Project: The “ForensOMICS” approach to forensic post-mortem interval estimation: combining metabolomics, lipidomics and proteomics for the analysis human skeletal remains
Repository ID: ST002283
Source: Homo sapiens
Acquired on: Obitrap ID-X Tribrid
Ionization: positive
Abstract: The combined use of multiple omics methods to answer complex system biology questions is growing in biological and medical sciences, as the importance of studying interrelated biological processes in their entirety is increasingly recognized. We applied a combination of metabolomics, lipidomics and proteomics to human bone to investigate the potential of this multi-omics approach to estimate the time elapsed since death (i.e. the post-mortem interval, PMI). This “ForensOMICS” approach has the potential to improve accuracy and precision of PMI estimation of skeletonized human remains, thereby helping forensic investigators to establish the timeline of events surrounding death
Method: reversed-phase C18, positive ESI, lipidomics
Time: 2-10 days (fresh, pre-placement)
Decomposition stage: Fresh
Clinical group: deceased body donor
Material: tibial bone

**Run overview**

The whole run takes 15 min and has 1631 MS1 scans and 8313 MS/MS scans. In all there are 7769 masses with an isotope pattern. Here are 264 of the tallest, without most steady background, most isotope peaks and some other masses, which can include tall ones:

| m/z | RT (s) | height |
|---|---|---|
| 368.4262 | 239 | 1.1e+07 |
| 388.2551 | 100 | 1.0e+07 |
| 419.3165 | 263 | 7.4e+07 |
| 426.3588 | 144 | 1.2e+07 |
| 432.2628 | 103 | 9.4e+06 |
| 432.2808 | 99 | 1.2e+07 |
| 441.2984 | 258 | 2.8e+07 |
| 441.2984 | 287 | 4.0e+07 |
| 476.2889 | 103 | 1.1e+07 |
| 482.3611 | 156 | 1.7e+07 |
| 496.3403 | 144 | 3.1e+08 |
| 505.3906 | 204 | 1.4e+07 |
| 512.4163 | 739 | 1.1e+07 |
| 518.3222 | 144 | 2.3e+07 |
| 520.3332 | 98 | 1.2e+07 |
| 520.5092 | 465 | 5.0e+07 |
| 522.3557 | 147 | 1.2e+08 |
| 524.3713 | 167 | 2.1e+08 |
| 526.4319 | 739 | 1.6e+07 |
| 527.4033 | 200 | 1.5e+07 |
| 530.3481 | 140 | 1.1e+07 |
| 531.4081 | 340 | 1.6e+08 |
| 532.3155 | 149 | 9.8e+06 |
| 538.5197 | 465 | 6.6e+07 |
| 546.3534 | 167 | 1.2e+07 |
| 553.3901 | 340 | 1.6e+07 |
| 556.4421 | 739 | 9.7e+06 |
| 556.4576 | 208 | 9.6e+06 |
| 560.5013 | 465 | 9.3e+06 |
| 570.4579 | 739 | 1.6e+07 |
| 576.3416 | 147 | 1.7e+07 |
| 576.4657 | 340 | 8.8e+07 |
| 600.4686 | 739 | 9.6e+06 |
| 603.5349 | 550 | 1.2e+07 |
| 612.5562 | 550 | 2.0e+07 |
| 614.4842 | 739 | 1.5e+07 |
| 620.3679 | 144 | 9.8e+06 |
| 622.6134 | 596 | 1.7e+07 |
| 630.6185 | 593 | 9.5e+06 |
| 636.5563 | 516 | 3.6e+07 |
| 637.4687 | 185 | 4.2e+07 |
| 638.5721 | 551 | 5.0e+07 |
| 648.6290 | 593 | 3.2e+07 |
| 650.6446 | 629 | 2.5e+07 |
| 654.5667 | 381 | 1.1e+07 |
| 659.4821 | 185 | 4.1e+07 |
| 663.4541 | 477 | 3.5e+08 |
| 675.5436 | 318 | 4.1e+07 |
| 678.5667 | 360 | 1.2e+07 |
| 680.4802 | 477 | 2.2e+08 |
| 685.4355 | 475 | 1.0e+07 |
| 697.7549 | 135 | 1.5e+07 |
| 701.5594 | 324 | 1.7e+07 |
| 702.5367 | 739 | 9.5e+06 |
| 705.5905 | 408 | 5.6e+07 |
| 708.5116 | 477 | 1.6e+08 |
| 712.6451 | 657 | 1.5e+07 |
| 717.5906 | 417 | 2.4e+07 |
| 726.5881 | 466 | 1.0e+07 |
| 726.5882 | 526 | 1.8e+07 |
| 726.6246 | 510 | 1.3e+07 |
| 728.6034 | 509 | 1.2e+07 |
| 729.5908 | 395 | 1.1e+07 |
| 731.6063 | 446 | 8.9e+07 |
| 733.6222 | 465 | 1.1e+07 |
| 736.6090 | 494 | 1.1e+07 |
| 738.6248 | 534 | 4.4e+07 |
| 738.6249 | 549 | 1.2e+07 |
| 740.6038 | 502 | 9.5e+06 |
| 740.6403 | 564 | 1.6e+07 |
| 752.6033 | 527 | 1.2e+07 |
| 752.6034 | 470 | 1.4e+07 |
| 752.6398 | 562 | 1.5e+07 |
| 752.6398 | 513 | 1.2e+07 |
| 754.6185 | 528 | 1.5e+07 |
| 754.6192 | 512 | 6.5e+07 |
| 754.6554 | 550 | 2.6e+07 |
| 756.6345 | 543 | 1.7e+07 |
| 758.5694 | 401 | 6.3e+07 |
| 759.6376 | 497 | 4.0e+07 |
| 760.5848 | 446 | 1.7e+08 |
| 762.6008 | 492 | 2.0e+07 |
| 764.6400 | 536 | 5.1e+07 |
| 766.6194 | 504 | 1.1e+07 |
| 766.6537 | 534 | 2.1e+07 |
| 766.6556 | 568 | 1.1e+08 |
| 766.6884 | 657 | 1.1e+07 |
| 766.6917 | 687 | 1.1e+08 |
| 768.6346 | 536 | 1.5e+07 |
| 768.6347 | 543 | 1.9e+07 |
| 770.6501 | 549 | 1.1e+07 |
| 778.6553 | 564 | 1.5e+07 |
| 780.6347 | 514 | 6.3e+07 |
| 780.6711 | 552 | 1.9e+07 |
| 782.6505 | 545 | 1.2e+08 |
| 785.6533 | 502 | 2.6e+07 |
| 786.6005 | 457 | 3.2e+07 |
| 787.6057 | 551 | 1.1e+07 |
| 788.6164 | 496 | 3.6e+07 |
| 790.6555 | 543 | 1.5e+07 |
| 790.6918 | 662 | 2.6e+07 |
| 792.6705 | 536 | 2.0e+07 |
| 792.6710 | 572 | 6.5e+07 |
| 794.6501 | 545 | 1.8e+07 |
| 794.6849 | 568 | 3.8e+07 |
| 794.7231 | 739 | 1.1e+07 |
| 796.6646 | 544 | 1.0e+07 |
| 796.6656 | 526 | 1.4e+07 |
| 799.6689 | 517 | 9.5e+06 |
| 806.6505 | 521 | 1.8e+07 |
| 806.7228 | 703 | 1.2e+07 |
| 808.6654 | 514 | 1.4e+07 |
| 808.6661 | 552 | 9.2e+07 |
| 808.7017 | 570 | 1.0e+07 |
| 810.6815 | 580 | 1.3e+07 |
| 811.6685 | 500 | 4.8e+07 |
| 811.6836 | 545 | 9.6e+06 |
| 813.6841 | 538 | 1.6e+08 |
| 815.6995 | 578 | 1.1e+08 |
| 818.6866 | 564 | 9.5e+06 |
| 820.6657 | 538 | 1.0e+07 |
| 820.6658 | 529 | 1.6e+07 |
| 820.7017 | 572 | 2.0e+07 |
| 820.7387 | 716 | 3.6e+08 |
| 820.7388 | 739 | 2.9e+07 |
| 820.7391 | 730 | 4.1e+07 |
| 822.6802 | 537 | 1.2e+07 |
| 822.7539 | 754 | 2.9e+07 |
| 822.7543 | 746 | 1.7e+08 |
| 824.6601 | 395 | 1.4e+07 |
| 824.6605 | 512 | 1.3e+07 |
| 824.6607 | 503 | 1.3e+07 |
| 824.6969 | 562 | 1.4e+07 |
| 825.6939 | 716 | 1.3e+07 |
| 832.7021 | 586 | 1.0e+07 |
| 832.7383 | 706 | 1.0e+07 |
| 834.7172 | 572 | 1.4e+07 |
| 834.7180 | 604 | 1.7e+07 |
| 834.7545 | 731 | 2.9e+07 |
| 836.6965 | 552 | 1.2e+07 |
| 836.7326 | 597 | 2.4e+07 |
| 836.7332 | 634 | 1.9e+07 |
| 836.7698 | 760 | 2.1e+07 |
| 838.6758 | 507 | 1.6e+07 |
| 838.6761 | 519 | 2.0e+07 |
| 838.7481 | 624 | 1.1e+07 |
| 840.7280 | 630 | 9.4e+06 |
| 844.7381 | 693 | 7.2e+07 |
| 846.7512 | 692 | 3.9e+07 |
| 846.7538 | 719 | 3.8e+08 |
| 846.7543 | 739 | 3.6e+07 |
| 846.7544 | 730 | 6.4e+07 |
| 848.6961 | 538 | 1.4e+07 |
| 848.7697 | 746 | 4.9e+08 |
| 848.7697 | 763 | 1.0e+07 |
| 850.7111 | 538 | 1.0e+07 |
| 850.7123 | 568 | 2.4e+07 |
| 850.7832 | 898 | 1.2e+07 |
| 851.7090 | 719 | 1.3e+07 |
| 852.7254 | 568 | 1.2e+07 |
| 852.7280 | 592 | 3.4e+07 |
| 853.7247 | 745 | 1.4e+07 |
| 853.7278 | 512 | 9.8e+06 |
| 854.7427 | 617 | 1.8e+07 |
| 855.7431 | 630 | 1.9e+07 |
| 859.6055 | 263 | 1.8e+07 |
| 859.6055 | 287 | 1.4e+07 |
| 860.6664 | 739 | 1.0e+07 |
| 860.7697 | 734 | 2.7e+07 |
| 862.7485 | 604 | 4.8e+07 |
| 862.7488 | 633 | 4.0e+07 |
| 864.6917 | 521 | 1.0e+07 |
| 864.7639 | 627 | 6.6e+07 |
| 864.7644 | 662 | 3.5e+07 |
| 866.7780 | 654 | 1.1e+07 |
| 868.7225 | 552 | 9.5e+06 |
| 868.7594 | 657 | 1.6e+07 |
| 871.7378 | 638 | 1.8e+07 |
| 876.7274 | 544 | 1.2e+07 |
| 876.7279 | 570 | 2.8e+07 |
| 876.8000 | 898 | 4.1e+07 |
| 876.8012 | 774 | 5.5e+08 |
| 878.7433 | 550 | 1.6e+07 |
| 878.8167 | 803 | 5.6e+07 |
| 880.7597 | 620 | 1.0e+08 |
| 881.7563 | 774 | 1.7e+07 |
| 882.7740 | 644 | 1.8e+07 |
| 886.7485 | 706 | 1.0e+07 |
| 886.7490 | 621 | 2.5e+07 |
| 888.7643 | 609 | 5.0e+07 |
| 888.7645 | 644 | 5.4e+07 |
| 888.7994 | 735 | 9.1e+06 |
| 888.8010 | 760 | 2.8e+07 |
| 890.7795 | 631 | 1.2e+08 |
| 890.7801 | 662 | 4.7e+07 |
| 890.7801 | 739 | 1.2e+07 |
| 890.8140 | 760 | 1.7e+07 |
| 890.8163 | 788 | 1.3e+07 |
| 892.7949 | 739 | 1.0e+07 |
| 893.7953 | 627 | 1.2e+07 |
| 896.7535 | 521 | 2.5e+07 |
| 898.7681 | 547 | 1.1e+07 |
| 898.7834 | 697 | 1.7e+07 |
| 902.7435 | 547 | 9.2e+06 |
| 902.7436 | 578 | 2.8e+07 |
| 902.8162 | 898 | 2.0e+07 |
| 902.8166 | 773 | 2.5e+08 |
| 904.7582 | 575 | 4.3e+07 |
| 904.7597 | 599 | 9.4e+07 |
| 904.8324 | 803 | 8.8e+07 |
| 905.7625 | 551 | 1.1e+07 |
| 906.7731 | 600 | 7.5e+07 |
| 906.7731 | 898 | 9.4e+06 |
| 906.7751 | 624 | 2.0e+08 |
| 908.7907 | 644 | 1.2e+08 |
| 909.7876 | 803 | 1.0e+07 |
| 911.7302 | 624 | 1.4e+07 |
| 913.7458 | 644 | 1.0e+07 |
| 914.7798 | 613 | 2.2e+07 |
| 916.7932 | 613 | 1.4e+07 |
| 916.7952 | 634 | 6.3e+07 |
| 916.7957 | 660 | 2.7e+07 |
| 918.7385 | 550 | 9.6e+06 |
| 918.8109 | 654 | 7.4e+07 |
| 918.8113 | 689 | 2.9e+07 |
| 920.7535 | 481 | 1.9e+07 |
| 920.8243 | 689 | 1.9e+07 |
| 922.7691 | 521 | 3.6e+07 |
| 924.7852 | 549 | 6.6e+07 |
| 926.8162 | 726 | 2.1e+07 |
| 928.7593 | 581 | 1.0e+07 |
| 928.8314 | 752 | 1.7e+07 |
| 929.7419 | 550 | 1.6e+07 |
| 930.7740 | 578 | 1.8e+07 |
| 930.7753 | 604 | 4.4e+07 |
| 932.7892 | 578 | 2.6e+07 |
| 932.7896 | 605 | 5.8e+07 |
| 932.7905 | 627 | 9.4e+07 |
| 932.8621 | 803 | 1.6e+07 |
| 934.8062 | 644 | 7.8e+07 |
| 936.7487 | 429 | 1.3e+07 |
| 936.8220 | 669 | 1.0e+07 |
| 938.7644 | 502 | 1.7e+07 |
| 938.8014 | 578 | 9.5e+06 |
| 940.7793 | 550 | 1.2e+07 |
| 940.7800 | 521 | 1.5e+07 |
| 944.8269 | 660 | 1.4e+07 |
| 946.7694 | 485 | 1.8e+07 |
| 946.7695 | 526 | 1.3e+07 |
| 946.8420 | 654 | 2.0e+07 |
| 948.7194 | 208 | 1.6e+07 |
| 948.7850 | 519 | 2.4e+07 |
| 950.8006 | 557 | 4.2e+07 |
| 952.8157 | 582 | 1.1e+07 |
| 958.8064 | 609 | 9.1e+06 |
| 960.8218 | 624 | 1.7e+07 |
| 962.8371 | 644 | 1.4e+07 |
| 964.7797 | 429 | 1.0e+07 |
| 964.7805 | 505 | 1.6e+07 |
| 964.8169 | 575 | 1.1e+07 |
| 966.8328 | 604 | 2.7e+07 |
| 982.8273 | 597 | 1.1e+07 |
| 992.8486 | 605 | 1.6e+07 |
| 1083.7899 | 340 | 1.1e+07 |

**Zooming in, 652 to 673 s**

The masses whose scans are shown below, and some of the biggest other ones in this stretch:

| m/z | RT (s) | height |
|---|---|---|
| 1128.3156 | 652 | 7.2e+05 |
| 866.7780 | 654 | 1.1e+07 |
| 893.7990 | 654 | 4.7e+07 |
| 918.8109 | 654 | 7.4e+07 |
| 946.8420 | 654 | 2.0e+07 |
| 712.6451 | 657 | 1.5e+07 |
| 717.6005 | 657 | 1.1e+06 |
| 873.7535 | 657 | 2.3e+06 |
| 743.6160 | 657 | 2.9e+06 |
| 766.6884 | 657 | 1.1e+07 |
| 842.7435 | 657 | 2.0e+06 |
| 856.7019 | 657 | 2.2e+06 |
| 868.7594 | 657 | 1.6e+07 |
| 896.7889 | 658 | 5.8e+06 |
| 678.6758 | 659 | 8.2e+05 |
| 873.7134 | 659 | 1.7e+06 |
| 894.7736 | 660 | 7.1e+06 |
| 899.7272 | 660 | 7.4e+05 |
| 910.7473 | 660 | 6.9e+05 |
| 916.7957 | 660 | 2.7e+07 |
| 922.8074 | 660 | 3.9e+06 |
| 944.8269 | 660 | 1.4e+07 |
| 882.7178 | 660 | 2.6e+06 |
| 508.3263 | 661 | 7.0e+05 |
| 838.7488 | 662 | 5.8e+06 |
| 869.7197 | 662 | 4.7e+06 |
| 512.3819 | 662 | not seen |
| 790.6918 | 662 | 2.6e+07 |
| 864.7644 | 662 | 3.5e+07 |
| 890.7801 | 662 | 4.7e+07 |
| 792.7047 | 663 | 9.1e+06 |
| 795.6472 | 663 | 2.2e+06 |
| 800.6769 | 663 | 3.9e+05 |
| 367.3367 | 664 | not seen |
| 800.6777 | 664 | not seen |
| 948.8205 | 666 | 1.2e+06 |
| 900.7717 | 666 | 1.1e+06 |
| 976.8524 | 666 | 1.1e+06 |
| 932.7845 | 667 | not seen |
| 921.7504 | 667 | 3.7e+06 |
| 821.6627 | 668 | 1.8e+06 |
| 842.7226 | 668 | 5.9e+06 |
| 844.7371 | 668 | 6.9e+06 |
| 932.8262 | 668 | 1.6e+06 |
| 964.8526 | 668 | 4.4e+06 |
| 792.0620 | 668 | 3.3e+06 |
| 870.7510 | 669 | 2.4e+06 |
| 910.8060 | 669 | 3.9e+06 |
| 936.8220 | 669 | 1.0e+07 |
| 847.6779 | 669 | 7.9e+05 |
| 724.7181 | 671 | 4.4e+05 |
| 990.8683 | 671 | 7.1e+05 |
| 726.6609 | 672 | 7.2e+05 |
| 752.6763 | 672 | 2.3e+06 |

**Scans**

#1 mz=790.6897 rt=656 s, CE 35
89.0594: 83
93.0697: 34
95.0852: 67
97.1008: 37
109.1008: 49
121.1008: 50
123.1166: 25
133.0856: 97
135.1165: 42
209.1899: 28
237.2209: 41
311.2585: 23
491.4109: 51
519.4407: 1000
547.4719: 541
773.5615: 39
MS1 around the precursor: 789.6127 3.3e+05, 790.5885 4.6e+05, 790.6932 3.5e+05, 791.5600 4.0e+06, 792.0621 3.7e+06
Ion C49H92NO6+, likely [M+NH4]+ of C49H88O6; structure open.
Peak formulas, by exact mass:
547.4719: C35H63O4+
519.4407: C33H59O4+
491.4109: C31H55O4+
237.2209: C16H29O+
135.1165: C10H15+
121.1008: C9H13+
109.1008: C8H13+
95.0852: C7H11+

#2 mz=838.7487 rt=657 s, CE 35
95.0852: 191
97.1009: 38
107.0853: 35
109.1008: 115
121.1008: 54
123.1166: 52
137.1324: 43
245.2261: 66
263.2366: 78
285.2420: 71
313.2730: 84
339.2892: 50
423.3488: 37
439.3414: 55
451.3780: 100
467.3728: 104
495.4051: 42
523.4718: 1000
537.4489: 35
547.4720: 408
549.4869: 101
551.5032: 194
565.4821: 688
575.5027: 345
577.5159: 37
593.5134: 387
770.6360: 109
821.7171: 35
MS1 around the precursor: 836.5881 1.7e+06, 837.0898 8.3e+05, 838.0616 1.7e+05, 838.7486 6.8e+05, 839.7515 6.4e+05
Composition C51H100NO7+; not identified further. Likely class: Glycerolipids.
Peak formulas, by exact mass:
593.5134: C37H69O5+
565.4821: C35H65O5+
551.5032: C35H67O4+
549.4869: C35H65O4+
523.4718: C33H63O4+
495.4051: C30H55O5+
467.3728: C28H51O5+
451.3780: C28H51O4+
439.3414: C26H47O5+
339.2892: C21H39O3+
313.2730: C19H37O3+
285.2420: C17H33O3+
263.2366: C18H31O+
245.2261: C18H29+
137.1324: C10H17+
123.1166: C9H15+
121.1008: C9H13+
109.1008: C8H13+
95.0852: C7H11+

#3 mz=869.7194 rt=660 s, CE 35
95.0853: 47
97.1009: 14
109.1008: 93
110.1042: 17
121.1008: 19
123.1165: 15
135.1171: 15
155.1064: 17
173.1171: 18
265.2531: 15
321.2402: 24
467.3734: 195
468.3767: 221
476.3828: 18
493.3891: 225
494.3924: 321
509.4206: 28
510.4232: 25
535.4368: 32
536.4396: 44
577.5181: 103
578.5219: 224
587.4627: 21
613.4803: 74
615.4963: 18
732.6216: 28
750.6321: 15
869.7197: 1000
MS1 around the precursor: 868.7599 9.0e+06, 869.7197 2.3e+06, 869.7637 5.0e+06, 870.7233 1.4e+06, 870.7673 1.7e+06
Best ion formula, uncertain: C53H98NaO7+. The spectrum may be mixed.
Peak formulas, by exact mass:
869.7197: precursor
613.4803: C37H66NaO5+
587.4627: C35H64NaO5+
535.4368: C33H59O5+
509.4206: C31H57O5+
493.3891: C30H53O5+
467.3734: C28H51O5+
321.2402: C18H34NaO3+
265.2531: C18H33O+
173.1171: C9H17O3+
155.1064: C9H15O2+
135.1171: C10H15+
123.1165: C9H15+
121.1008: C9H13+
109.1008: C8H13+
97.1009: C7H13+
95.0853: C7H11+

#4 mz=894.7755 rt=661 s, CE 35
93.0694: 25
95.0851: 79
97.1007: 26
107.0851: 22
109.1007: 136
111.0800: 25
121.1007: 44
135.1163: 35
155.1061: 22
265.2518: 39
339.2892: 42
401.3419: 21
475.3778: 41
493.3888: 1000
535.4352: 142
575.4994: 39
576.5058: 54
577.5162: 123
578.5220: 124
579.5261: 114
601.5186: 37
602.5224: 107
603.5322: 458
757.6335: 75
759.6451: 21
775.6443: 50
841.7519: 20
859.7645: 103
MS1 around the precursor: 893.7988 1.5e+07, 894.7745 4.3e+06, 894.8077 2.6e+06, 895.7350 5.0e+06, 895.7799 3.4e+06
Small ions: 109.1007 C8H13+, 95.0851 C7H11+. Formula: undetermined. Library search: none.

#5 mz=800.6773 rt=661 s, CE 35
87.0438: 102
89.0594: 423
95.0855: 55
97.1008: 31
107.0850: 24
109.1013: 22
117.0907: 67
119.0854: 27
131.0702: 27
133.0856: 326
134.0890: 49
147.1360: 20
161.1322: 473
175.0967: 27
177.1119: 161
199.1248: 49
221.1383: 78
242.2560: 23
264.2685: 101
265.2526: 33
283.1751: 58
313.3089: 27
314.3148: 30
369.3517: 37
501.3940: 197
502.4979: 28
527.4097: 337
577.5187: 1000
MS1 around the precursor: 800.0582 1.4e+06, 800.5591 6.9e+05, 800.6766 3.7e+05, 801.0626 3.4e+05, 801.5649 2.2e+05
Best ion formula, uncertain: C50H90NO6+.
Peak formulas, by exact mass:
577.5187: C37H69O4+
527.4097: C34H55O4+
501.3940: C32H53O4+
264.2685: C18H34N+
161.1322: C12H17+
117.0907: C6H13O2+
95.0855: C7H11+
87.0438: C4H7O2+

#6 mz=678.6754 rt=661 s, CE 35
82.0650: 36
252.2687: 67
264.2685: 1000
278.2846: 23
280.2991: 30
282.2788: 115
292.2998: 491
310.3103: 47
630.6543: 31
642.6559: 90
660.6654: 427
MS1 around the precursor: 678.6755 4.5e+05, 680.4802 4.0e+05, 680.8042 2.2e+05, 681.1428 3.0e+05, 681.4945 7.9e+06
Cer 44:1;O2, C44H87NO3, [M+H]+; ceramide by its class-specific fragments.
Peak formulas, by exact mass:
660.6654: C44H86NO2+ (H2O lost)
642.6559: C44H84NO+ (2 H2O lost)
310.3103: C20H40NO+
292.2998: C20H38N+
282.2788: C18H36NO+
264.2685: C18H34N+
252.2687: C17H34N+

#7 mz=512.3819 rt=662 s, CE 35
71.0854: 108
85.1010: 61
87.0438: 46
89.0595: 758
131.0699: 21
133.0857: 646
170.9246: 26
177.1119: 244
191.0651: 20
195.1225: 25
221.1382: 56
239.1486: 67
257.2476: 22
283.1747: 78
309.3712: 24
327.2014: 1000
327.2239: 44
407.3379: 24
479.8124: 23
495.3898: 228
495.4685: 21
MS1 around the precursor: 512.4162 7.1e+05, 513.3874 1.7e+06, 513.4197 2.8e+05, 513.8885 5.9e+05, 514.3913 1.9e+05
Small ions: 89.0595 C4H9O2+, 85.1010 C6H13+, 71.0854 C5H11+. Formula: undetermined. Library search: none.

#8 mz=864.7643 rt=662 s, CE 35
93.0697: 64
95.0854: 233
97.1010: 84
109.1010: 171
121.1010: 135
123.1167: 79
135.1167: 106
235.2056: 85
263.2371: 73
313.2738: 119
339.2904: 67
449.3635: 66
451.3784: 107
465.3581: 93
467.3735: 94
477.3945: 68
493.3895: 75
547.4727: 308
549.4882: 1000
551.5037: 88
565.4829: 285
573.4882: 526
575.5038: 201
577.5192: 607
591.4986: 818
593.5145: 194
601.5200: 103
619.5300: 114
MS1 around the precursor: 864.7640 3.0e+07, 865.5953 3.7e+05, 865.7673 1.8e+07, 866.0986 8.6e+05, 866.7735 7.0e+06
Best ion formula, uncertain: C53H102NO7+.
Peak formulas, by exact mass:
619.5300: C39H71O5+
593.5145: C37H69O5+
591.4986: C37H67O5+
577.5192: C37H69O4+
575.5038: C37H67O4+
565.4829: C35H65O5+
551.5037: C35H67O4+
549.4882: C35H65O4+
547.4727: C35H63O4+
493.3895: C30H53O5+
477.3945: C30H53O4+
467.3735: C28H51O5+
465.3581: C28H49O5+
451.3784: C28H51O4+
449.3635: C28H49O4+
339.2904: C21H39O3+
313.2738: C19H37O3+
263.2371: C18H31O+
235.2056: C16H27O+
135.1167: C10H15+
123.1167: C9H15+
121.1010: C9H13+
109.1010: C8H13+
97.1010: C7H13+
95.0854: C7H11+
93.0697: C7H9+

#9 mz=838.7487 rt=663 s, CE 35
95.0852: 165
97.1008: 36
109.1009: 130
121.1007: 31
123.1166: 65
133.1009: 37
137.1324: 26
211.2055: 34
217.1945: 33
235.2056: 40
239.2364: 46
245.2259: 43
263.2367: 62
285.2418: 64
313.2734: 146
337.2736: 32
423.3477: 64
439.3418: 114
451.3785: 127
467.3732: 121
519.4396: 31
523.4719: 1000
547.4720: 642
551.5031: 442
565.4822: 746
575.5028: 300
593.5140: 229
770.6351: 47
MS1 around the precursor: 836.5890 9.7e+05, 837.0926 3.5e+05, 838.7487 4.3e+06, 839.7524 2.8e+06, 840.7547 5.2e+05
Best ion formula, uncertain: C51H100NO7+.
Peak formulas, by exact mass:
593.5140: C37H69O5+
565.4822: C35H65O5+
551.5031: C35H67O4+
523.4719: C33H63O4+
467.3732: C28H51O5+
451.3785: C28H51O4+
439.3418: C26H47O5+
423.3477: C26H47O4+
313.2734: C19H37O3+
285.2418: C17H33O3+
263.2367: C18H31O+
245.2259: C18H29+
239.2364: C16H31O+
123.1166: C9H15+
109.1009: C8H13+
95.0852: C7H11+

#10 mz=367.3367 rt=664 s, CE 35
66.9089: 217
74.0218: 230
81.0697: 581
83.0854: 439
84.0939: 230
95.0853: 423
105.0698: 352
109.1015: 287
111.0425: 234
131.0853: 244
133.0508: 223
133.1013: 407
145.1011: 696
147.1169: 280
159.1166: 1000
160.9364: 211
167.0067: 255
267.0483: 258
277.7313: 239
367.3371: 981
Composition C27H43+; not identified further.
Peak formulas, by exact mass:
367.3371: precursor
159.1166: C12H15+
147.1169: C11H15+
145.1011: C11H13+
131.0853: C10H11+
109.1015: C8H13+
105.0698: C8H9+
95.0853: C7H11+
83.0854: C6H11+
81.0697: C6H9+

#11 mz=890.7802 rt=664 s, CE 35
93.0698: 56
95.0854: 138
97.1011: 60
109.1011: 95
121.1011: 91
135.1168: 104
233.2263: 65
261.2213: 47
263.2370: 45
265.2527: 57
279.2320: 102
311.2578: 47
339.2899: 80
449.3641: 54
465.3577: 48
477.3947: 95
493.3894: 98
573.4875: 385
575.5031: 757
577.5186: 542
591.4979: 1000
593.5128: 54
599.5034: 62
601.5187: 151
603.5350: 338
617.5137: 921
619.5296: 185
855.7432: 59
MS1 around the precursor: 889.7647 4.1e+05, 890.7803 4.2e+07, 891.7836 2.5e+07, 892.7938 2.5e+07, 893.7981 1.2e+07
Best ion formula, uncertain: C55H104NO7+.
Peak formulas, by exact mass:
855.7432: C55H99O6+ (H2O + NH3 lost)
619.5296: C39H71O5+
617.5137: C39H69O5+
603.5350: C39H71O4+
601.5187: C39H69O4+
593.5128: C37H69O5+
591.4979: C37H67O5+
577.5186: C37H69O4+
575.5031: C37H67O4+
573.4875: C37H65O4+
493.3894: C30H53O5+
477.3947: C30H53O4+
465.3577: C28H49O5+
339.2899: C21H39O3+
311.2578: C19H35O3+
279.2320: C18H31O2+
265.2527: C18H33O+
263.2370: C18H31O+
261.2213: C18H29O+
233.2263: C17H29+
135.1168: C10H15+
121.1011: C9H13+
109.1011: C8H13+
97.1011: C7H13+
95.0854: C7H11+
93.0698: C7H9+

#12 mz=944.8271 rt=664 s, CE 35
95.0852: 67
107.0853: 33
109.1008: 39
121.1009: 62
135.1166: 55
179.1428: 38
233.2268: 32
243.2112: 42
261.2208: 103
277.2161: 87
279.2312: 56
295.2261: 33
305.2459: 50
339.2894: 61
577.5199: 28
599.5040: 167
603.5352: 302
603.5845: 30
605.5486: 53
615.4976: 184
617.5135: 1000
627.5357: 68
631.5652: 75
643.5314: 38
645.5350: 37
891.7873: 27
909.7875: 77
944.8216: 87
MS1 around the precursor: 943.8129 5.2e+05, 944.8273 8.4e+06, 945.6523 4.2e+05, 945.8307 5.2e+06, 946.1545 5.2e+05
Best ion formula, uncertain: C59H110NO7+.
Peak formulas, by exact mass:
944.8216: precursor
909.7875: C59H105O6+ (H2O + NH3 lost)
631.5652: C41H75O4+
627.5357: C41H71O4+
617.5135: C39H69O5+
615.4976: C39H67O5+
605.5486: C39H73O4+
603.5352: C39H71O4+
599.5040: C39H67O4+
339.2894: C21H39O3+
305.2459: C20H33O2+
279.2312: C18H31O2+
277.2161: C18H29O2+
261.2208: C18H29O+
243.2112: C18H27+
135.1166: C10H15+
121.1009: C9H13+
95.0852: C7H11+

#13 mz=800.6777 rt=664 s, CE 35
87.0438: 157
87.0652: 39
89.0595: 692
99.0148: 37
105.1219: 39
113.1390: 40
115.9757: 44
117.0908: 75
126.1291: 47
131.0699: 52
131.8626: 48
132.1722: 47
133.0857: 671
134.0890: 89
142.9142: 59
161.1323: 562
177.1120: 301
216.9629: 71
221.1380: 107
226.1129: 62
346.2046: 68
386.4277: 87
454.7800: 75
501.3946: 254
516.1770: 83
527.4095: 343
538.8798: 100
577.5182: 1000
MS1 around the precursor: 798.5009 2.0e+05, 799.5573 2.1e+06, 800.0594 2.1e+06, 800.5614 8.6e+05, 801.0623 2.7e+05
Best ion formula, uncertain: C50H90NO6+.
Peak formulas, by exact mass:
577.5182: C37H69O4+
527.4095: C34H55O4+
501.3946: C32H53O4+
161.1323: C12H17+
131.0699: C6H11O3+
117.0908: C6H13O2+
87.0438: C4H7O2+

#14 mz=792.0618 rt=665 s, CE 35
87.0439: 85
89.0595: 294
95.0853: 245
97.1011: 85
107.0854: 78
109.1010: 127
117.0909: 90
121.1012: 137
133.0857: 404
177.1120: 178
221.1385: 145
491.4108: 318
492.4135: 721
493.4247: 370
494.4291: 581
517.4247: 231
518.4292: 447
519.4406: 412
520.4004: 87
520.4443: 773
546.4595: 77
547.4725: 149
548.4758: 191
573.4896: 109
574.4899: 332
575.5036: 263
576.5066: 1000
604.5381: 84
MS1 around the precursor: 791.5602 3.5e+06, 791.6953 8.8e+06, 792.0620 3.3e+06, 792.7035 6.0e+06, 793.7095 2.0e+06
Small ions: 121.1012 C9H13+, 117.0909 C6H13O2+, 109.1010 C8H13+, 107.0854 C8H11+, 97.1011 C7H13+, 95.0853 C7H11+, 89.0595 C4H9O2+, 87.0439 C4H7O2+. Formula: undetermined. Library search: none. The spectrum may be mixed.

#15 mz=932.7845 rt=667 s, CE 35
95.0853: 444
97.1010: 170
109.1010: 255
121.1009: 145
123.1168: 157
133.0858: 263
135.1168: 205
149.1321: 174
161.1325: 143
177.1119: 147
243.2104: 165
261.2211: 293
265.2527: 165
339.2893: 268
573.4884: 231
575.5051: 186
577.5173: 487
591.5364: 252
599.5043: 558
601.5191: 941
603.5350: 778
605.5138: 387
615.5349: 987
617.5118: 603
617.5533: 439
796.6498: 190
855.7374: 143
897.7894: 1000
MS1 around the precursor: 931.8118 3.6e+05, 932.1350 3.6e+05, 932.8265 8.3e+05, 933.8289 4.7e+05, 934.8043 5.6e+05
Best ion formula, uncertain: C55H107NNaO8+. Another ion of the same compound would help confirm this.
Peak formulas, by exact mass:
855.7374: C53H100NaO6+ (C2H7NO2 lost)
617.5118: C37H70NaO5+
605.5138: C38H69O5+
603.5350: C39H71O4+
591.5364: C38H71O4+
575.5051: C37H67O4+
339.2893: C21H39O3+
265.2527: C18H33O+
261.2211: C18H29O+
243.2104: C18H27+
161.1325: C12H17+
149.1321: C11H17+
135.1168: C10H15+
123.1168: C9H15+
121.1009: C9H13+
109.1010: C8H13+
97.1010: C7H13+
95.0853: C7H11+

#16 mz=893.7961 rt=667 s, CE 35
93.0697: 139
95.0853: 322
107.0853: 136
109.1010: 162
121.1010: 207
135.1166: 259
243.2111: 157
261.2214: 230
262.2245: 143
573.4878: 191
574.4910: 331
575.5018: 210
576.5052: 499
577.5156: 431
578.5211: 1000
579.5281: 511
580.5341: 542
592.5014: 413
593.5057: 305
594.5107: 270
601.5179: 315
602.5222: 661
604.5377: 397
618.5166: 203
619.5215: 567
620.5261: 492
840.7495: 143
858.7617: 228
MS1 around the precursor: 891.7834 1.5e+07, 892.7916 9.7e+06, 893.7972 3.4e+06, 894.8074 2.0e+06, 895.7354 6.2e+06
Best ion formula, uncertain: C55H106NO7+. The selected precursor is its M+1 isotope peak.

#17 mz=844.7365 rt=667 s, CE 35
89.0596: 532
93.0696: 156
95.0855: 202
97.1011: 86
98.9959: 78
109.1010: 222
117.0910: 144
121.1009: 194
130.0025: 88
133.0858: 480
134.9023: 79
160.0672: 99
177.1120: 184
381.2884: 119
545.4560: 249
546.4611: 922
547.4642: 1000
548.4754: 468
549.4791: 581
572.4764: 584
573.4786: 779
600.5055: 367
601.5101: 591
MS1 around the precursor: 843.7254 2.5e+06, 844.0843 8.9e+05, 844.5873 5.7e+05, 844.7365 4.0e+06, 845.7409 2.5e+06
Composition C53H98NO6+; not identified further.
Peak formulas, by exact mass:
572.4764: C37H64O4+•
546.4611: C35H62O4+•
545.4560: C35H61O4+
381.2884: C22H39NO4+•
121.1009: C9H13+
117.0910: C6H13O2+
109.1010: C8H13+
97.1011: C7H13+
95.0855: C7H11+
93.0696: C7H9+

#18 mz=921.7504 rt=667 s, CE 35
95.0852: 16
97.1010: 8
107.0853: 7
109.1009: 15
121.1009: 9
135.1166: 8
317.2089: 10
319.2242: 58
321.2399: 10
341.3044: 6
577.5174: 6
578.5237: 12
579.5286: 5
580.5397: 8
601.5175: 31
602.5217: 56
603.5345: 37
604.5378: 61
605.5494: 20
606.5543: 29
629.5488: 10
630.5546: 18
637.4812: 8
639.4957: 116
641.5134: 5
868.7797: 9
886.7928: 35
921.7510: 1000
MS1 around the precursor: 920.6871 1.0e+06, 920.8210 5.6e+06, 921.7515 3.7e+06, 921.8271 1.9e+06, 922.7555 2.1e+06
Best ion formula, uncertain: C57H102NaO7+.
Peak formulas, by exact mass:
921.7510: precursor
637.4812: C39H66NaO5+
603.5345: C39H71O4+
341.3044: C21H41O3+
321.2399: C18H34NaO3+
319.2242: C18H32NaO3+
317.2089: C18H30NaO3+
135.1166: C10H15+
121.1009: C9H13+
109.1009: C8H13+
107.0853: C8H11+
97.1010: C7H13+
95.0852: C7H11+

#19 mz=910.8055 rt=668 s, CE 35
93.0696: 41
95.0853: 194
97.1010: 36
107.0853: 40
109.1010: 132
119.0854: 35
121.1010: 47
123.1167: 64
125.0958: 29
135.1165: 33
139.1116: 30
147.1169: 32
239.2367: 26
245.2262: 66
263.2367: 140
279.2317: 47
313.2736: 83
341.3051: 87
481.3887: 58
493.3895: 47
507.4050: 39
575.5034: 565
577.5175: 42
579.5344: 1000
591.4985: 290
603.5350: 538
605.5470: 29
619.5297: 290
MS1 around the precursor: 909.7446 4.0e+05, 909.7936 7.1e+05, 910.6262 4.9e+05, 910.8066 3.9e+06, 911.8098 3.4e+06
Best ion formula, uncertain: C55H108NO8+.

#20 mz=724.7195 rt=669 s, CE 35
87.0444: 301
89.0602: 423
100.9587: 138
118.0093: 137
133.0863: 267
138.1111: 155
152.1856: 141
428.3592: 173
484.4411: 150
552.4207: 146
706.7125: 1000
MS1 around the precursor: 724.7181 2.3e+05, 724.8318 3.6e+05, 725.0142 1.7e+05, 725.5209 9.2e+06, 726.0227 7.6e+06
Best ion formula, uncertain: C46H94NO4+. This scan alone may not settle the call. The spectrum may be mixed.

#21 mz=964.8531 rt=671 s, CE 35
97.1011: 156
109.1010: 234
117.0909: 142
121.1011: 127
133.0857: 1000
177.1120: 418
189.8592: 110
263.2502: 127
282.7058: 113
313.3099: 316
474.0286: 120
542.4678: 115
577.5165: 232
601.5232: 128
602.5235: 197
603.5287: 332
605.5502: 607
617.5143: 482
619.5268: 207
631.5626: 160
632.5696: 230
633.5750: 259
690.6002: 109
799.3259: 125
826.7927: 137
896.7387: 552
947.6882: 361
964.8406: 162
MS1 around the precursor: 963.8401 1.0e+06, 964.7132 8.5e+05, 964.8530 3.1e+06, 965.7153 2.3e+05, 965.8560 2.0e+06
Small ions: 121.1011 C9H13+, 117.0909 C6H13O2+, 109.1010 C8H13+, 97.1011 C7H13+. Formula: undetermined. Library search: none.

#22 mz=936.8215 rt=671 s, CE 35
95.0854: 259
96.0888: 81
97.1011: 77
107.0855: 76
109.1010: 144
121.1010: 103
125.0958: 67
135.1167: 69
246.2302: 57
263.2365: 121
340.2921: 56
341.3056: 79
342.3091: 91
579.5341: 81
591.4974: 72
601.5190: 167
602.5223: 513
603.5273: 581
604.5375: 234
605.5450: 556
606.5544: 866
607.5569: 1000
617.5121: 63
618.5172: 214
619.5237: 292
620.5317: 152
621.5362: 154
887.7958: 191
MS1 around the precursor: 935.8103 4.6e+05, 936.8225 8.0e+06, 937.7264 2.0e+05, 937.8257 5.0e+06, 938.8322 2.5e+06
Best ion formula, uncertain: C57H110NO8+.

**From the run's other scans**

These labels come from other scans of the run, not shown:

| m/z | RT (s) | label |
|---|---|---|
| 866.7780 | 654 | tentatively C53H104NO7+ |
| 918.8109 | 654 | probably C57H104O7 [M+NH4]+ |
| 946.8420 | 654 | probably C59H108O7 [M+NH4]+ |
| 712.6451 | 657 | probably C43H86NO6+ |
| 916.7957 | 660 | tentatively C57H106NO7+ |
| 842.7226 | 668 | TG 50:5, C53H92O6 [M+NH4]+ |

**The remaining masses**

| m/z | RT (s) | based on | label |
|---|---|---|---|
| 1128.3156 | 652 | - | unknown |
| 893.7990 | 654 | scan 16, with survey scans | probably an isotope peak of 892.7953 |
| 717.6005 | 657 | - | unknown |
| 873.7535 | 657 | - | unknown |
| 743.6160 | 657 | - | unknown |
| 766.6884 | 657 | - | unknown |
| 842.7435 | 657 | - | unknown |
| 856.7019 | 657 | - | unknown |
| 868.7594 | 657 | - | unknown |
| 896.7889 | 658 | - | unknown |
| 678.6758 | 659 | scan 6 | Cer 44:1;O2, C44H87NO3 [M+H]+ |
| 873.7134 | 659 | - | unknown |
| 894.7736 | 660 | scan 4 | unknown |
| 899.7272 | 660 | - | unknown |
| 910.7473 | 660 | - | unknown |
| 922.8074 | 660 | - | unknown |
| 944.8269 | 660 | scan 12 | tentatively C59H110NO7+ |
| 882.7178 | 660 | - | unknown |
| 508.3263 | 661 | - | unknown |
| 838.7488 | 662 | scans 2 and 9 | C51H100NO7+ |
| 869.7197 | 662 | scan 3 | tentatively C53H98NaO7+ (the spectrum may be mixed) |
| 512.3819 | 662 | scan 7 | unknown |
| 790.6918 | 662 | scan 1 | probably C49H88O6 [M+NH4]+ |
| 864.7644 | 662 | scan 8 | tentatively C53H102NO7+ |
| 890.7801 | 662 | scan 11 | tentatively C55H104NO7+ |
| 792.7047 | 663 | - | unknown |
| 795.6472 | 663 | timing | probably [M+Na]+ of the molecule that gives 790.6918 (C49H88O6) |
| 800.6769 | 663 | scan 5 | tentatively C50H90NO6+ |
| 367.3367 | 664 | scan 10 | C27H43+ (not in the survey scan, so doubtful) |
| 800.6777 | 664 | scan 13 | tentatively C50H90NO6+ (not in the survey scan, so doubtful) |
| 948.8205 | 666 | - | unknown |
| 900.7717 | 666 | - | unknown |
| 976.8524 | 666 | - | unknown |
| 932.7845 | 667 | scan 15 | tentatively C55H107NNaO8+ (not in the survey scan, so doubtful) |
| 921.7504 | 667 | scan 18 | tentatively C57H102NaO7+ |
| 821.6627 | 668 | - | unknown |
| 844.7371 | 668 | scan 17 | C53H98NO6+ |
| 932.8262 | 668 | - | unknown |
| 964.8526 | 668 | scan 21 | unknown |
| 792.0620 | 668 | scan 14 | unknown |
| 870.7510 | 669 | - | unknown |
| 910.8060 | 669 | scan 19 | tentatively C55H108NO8+ |
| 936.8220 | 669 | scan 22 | tentatively C57H110NO8+ |
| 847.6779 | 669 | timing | probably [M+Na]+ of the molecule that gives 842.7226 (TG 50:5) |
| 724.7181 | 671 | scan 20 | tentatively C46H94NO4+ (the spectrum may be mixed) |
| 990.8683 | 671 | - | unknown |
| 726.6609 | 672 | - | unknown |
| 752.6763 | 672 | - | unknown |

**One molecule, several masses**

- At 662 s, 2 masses probably come from one molecule, C49H88O6: 790.6918 [M+NH4]+ and 795.6472 [M+Na]+.
- At 668 s, 2 masses probably come from one molecule, TG 50:5 (C53H92O6): 842.7226 [M+NH4]+ and 847.6779 [M+Na]+.